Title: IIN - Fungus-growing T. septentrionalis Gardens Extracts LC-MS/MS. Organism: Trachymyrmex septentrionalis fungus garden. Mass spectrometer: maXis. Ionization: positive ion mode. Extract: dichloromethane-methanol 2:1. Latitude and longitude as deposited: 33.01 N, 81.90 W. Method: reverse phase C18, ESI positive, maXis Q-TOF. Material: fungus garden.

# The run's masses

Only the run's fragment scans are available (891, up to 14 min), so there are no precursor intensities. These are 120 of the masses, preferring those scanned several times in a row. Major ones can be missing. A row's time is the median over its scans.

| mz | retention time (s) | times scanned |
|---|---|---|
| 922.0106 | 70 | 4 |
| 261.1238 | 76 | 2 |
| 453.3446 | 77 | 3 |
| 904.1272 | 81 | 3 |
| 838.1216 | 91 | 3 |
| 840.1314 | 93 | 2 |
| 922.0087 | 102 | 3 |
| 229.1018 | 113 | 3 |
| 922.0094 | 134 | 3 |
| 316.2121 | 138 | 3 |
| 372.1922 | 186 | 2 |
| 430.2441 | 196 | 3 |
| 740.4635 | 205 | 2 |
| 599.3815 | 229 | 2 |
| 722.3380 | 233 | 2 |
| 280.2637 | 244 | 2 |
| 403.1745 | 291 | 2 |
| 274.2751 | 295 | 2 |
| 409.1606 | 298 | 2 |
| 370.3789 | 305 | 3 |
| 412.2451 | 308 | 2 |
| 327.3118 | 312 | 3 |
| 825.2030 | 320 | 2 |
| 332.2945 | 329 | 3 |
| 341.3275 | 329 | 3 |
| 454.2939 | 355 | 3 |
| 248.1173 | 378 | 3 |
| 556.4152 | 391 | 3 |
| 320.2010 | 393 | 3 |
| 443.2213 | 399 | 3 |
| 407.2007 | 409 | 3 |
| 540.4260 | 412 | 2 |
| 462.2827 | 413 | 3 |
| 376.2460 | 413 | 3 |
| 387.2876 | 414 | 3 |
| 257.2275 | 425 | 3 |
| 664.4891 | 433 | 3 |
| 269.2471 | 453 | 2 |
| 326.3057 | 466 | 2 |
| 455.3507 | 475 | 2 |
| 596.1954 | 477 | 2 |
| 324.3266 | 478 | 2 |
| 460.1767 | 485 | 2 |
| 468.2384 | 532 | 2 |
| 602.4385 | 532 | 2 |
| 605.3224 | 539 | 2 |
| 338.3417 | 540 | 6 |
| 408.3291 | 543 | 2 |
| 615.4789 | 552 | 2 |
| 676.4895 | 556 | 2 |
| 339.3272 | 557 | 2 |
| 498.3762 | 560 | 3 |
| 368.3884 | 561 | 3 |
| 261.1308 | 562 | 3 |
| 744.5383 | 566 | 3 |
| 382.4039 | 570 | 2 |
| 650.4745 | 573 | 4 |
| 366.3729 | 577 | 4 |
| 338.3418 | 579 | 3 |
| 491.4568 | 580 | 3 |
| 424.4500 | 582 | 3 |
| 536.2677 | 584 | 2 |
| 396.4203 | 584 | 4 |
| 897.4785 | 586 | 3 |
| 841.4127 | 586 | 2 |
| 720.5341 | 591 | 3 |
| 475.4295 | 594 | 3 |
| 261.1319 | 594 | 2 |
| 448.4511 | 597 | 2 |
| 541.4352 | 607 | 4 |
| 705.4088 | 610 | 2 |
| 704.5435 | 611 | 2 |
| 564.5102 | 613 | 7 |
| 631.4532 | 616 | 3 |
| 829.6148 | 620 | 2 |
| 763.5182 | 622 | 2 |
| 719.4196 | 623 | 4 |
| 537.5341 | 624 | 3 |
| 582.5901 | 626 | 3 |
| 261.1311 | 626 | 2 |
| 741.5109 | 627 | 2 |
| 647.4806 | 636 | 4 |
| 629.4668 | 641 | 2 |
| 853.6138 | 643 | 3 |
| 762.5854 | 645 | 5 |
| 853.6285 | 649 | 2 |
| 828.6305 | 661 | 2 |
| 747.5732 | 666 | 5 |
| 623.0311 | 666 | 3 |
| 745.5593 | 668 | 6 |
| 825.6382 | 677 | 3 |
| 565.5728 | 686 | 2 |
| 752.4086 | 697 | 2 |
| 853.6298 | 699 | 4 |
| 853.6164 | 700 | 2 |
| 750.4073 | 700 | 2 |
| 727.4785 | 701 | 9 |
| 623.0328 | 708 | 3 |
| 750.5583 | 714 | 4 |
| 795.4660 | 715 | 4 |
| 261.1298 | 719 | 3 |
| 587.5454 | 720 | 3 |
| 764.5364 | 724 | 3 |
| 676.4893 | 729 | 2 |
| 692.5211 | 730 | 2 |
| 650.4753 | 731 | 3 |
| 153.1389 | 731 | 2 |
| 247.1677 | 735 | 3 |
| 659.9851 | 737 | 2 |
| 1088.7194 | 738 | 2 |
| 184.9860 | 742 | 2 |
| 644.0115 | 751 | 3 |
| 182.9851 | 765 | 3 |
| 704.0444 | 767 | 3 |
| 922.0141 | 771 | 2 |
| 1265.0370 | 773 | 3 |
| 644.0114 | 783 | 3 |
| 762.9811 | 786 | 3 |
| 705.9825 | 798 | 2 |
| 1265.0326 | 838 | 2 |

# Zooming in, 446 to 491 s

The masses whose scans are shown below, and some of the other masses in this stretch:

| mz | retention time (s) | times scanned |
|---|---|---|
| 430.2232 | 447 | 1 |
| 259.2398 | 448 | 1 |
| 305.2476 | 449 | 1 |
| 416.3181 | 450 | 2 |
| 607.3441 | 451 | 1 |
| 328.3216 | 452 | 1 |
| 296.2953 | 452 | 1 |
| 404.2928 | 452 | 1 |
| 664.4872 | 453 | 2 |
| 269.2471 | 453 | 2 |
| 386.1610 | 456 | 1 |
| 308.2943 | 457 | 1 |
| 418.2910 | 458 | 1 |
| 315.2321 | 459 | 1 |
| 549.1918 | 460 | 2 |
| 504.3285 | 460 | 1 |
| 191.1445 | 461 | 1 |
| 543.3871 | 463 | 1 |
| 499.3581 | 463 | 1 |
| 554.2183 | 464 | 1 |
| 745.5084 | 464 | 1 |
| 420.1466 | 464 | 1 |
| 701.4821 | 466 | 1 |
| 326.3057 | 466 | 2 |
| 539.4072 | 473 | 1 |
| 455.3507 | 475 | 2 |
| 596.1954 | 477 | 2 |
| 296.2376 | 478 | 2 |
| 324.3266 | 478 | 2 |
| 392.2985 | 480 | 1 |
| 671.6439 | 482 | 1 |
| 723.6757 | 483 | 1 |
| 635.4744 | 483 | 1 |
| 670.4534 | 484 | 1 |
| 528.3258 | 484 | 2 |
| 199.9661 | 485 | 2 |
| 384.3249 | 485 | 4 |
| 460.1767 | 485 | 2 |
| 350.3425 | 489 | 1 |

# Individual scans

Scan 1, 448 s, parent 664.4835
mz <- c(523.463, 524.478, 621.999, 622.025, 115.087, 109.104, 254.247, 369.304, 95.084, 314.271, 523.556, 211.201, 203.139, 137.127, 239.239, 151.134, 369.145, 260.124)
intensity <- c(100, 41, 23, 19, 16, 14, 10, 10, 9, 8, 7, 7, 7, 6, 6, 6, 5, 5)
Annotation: Precursor loses C2H8NO4P to 523.463. Fragments with one fitting formula: 115.087 C5H11N2O+.

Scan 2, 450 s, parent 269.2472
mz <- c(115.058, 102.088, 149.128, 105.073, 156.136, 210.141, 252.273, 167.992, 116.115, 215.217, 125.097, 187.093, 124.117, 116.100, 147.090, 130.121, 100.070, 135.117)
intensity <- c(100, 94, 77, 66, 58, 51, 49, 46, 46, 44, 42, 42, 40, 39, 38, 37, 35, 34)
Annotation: Best ion formula, uncertain: C17H33O2+. Much of the strong signal is not assigned to this ion.

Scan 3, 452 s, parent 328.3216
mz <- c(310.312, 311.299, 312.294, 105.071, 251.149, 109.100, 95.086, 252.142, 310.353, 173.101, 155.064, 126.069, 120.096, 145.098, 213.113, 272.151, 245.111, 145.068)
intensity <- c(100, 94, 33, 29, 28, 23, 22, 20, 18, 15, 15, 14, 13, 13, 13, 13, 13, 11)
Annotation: Tentatively NAE 18:0, CCCCCCCCCCCCCCCCCC(=O)NCCO or a related isomer (C20H41NO2, [M+H]+).

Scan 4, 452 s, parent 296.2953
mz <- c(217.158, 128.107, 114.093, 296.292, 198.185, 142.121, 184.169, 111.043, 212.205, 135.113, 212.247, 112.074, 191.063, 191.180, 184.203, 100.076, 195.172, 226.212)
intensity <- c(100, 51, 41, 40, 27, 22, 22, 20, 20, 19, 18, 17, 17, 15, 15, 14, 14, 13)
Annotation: Best ion formula, uncertain: C19H38NO+. Much of the strong signal is not assigned to this ion.

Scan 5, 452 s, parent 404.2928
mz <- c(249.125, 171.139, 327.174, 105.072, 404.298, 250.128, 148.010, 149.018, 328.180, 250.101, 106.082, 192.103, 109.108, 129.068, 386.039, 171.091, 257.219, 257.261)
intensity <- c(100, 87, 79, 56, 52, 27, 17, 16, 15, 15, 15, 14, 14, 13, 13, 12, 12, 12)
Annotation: Fragments with one fitting formula: 171.139 C10H19O2+.

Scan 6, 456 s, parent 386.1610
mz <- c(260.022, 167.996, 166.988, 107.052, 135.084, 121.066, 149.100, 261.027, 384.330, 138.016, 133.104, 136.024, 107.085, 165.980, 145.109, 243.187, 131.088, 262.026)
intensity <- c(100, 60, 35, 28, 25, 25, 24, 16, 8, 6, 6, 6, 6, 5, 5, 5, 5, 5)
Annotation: Fragments with one fitting formula: 121.066 C8H9O+, 107.085 C8H11+. Candidate ion formulas, none certain: C18H28NO6S+, score 0.09.

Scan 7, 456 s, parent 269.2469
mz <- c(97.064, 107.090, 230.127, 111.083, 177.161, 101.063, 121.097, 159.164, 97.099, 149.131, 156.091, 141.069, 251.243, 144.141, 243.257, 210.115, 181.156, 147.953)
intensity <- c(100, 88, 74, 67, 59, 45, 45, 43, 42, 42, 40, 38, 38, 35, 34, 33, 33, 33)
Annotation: Best ion formula, uncertain: C17H33O2+. Much of the strong signal is not assigned to this ion.

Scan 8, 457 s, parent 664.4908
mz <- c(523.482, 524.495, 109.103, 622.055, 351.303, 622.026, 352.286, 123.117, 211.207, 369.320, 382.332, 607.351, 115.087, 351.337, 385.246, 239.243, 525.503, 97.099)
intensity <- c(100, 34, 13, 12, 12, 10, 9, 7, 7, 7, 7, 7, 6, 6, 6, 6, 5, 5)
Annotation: Best ion formula, uncertain: C35H71NO8P+.

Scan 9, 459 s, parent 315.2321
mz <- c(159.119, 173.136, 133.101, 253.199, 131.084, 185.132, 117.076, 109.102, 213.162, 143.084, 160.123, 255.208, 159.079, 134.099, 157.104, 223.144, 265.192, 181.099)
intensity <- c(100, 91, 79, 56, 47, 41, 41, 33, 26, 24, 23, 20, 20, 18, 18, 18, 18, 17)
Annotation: Likely formula C21H30O2 ([M+H]+, ion C21H31O2+). Much of the strong signal is not assigned to this ion.

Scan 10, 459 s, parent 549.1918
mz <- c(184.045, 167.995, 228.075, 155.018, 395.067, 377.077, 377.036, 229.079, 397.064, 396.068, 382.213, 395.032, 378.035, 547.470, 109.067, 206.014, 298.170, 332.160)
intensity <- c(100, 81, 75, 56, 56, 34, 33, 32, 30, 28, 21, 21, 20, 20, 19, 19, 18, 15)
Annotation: Likely formula C27H36N2O4S3 ([M+H]+, ion C27H37N2O4S3+). A better scan would help confirm this.
Annotated peaks:
- 184.045 C5H14NO2S2+
- 377.036 C18H17O3S3+

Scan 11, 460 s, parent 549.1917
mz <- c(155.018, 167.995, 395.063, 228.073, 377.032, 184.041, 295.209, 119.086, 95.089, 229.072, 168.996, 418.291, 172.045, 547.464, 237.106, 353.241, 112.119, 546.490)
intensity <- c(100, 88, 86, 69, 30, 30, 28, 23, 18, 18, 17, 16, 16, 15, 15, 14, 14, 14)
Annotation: Likely formula C27H36N2O4S3 ([M+H]+, ion C27H37N2O4S3+). A better scan would help confirm this.
Annotated peaks:
- 119.086 C9H11+
- 155.018 C4H11O2S2+
- 228.073 C7H18NO3S2+
- 229.072 C11H17OS2+
- 237.106 C12H17N2OS+
- 295.209 C18H31OS+
- 377.032 C18H17O3S3+

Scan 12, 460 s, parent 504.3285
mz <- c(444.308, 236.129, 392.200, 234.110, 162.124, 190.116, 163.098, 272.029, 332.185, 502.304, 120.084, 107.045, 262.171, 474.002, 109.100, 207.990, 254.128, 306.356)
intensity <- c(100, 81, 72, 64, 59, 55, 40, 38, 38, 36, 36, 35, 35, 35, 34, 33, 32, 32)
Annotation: Composition C27H47NNaO6+; not identified further. A better scan would help confirm this.

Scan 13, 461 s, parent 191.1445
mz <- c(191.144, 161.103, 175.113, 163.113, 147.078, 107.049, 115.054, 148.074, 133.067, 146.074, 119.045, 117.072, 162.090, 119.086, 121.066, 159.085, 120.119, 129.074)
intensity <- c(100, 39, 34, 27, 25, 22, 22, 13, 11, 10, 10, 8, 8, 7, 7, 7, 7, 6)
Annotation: Best ion formula, uncertain: C13H19O+. A better scan would help confirm this.

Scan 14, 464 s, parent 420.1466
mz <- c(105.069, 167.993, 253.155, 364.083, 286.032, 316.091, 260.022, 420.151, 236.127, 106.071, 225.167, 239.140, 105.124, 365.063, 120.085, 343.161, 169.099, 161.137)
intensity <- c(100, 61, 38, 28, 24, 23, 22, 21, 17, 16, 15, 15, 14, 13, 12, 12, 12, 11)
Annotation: Precursor loses C4H8 to 364.083.

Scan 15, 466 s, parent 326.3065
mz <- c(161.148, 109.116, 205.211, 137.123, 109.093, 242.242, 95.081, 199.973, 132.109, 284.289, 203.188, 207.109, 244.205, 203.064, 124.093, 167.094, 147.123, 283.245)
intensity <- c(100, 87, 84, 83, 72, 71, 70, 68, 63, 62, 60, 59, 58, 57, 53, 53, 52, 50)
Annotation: Composition C20H40NO2+; not identified further. A better scan would help confirm this.

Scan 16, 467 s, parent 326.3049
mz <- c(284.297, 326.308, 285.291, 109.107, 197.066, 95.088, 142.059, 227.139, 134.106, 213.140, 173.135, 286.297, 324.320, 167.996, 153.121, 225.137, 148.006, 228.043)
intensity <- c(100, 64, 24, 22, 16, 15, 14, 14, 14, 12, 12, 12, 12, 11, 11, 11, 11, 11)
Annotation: Composition C20H40NO2+; not identified further. Much of the strong signal is not assigned to this ion.

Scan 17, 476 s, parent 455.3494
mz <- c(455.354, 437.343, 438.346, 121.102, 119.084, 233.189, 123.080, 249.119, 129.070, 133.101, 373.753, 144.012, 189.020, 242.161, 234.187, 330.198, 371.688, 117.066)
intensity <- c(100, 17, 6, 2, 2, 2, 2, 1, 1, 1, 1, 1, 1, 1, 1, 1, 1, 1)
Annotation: Best ion formula, uncertain: C30H47O3+.
Annotated peaks:
- 121.102 C9H13+
- 123.080 C8H11O+
- 129.070 C10H9+
- 133.101 C10H13+
- 233.189 C16H25O+
- 437.343 C30H45O2+ loss of H2O
- 455.354 C30H47O3+ (precursor)

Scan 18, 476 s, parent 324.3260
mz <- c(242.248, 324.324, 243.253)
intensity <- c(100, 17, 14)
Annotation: Likely formula C21H41NO ([M+H]+, ion C21H42NO+).
Annotated peaks:
- 242.248 C15H32NO+ loss of C6H10
- 324.324 C21H42NO+ (precursor)
Possible structures for C21H41NO [M+H]+ (probability):
- CCCCCCCCCCCCCCC(=O)NC1CCCCC1 (in silico), p=0.10
- none of these, p=0.90

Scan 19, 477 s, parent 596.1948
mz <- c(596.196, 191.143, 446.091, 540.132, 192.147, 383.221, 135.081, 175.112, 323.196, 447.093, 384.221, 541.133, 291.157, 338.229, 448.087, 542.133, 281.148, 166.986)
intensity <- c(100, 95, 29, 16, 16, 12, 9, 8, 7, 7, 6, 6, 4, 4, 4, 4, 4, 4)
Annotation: Precursor loses C4H8 to 540.132.

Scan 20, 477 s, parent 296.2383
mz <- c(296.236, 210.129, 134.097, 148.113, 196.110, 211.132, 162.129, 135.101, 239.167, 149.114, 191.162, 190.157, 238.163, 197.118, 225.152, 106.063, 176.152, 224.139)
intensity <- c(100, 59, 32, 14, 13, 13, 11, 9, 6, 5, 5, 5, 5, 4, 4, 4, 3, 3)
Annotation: Likely formula C21H29N ([M+H]+, ion C21H30N+). A better scan would help confirm this.
Annotated peaks:
- 134.097 C9H12N+
- 148.113 C10H14N+
- 162.129 C11H16N+
- 210.129 C15H16N+ loss of C6H14
- 296.236 C21H30N+ (precursor)

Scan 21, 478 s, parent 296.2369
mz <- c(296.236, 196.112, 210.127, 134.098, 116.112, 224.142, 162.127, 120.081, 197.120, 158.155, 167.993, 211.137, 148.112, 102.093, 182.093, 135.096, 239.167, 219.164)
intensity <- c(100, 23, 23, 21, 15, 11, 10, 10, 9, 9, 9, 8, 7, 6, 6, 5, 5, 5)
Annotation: Likely formula C21H29N ([M+H]+, ion C21H30N+).

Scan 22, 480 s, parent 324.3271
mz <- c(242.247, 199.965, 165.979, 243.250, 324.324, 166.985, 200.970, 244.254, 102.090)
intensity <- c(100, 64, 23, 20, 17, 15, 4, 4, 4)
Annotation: Likely formula C21H41NO ([M+H]+, ion C21H42NO+). Much of the strong signal is not assigned to this ion.

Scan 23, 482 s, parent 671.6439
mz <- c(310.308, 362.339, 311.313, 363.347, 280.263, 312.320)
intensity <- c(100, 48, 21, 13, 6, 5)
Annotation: A weak lead: FA 22:2 amide, C22H41NO, [2M+H]+. This ion alone may not settle the call.
Annotated peaks:
- 280.263 C18H34NO+
- 310.308 C20H40NO+
- 362.339 C24H44NO+

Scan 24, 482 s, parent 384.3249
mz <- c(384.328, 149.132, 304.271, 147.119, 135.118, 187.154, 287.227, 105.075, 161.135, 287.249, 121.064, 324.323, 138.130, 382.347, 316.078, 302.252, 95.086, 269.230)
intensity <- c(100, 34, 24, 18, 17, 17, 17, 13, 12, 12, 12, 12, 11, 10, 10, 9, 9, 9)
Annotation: Best ion formula, uncertain: C26H42NO+. A better scan would help confirm this.

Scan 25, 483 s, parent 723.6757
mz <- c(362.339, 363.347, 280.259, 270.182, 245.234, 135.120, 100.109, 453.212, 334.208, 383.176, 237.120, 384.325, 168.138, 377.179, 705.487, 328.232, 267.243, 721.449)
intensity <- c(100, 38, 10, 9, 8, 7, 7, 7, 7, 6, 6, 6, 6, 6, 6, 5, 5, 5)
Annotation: Best ion formula, uncertain: C48H87N2O2+. This ion alone may not settle the call.
Annotated peaks:
- 168.138 C10H18NO+
- 267.243 C16H31N2O+
- 362.339 C24H44NO+
- 384.325 C26H42NO+

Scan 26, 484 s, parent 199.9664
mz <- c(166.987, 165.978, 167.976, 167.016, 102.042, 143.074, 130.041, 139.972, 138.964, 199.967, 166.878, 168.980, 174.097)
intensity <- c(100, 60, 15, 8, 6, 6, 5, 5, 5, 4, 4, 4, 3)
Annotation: Composition C7H6NS3+; not identified further. A better scan would help confirm this.

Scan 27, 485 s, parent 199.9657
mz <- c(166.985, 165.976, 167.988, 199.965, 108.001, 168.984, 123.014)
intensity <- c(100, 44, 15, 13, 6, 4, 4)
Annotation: Likely formula C7H5NS3 ([M+H]+, ion C7H6NS3+).
Annotated peaks:
- 165.976 C7H4NS2+ loss of H2S
- 199.965 C7H6NS3+ (precursor)
Possible structures for C7H5NS3 [M+H]+ (probability):
- 2-(disulfanyl)-1,3-benzothiazole, SSc1nc2ccccc2s1, p=0.21
- none of these, p=0.79

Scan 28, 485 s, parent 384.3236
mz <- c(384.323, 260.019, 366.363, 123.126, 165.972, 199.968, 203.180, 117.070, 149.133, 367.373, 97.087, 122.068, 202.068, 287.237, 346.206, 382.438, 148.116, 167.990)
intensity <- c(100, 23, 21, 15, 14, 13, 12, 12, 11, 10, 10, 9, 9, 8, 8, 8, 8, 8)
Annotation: Best ion formula, uncertain: C26H42NO+. A better scan would help confirm this.

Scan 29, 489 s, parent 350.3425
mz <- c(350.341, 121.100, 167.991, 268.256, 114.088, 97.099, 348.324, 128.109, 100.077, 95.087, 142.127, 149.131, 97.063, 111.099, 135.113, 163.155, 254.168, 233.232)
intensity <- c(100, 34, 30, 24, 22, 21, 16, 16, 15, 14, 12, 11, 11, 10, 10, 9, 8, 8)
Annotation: Best ion formula, uncertain: C23H44NO+. A better scan would help confirm this.

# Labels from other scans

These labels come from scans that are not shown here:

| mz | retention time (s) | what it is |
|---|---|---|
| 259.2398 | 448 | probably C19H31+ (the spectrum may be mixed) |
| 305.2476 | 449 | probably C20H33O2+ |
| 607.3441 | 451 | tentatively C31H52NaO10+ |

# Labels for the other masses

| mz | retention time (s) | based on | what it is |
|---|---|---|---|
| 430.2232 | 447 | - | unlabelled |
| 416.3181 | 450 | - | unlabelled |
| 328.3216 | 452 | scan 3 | tentatively NAE 18:0 or an isomer, C20H41NO2 [M+H]+ |
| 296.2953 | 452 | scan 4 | tentatively C19H38NO+ (the spectrum may be mixed) |
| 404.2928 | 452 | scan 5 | unlabelled |
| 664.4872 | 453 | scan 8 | tentatively C35H71NO8P+ |
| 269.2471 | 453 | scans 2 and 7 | tentatively C17H33O2+ (the spectrum may be mixed) |
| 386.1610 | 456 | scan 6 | unlabelled |
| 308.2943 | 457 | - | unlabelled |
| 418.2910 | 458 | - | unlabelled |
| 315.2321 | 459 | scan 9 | probably C21H30O2 [M+H]+ (the spectrum may be mixed) |
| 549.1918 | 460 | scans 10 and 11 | probably C27H36N2O4S3 [M+H]+ |
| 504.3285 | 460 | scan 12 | probably C27H47NNaO6+ |
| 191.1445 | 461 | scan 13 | tentatively C13H19O+ |
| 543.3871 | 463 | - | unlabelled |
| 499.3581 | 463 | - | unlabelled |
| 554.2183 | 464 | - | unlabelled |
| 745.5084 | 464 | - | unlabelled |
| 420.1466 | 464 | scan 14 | unlabelled |
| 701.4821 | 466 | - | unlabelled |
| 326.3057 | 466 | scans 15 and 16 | probably C20H40NO2+ |
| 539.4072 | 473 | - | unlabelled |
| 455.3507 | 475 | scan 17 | tentatively C30H47O3+ |
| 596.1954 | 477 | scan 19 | unlabelled |
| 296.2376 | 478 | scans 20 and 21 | probably C21H29N [M+H]+ |
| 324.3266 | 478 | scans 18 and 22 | probably C21H41NO [M+H]+ |
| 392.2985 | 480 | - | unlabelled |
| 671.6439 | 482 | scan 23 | tentatively FA 22:2 amide, C22H41NO [2M+H]+, usually a lab contaminant |
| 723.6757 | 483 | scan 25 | tentatively C48H87N2O2+ |
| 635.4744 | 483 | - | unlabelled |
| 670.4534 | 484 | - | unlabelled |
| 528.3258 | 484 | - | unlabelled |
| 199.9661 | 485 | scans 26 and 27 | probably C7H5NS3 [M+H]+ |
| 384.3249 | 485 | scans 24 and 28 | tentatively C26H42NO+ |
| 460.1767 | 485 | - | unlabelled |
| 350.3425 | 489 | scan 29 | tentatively C23H44NO+ |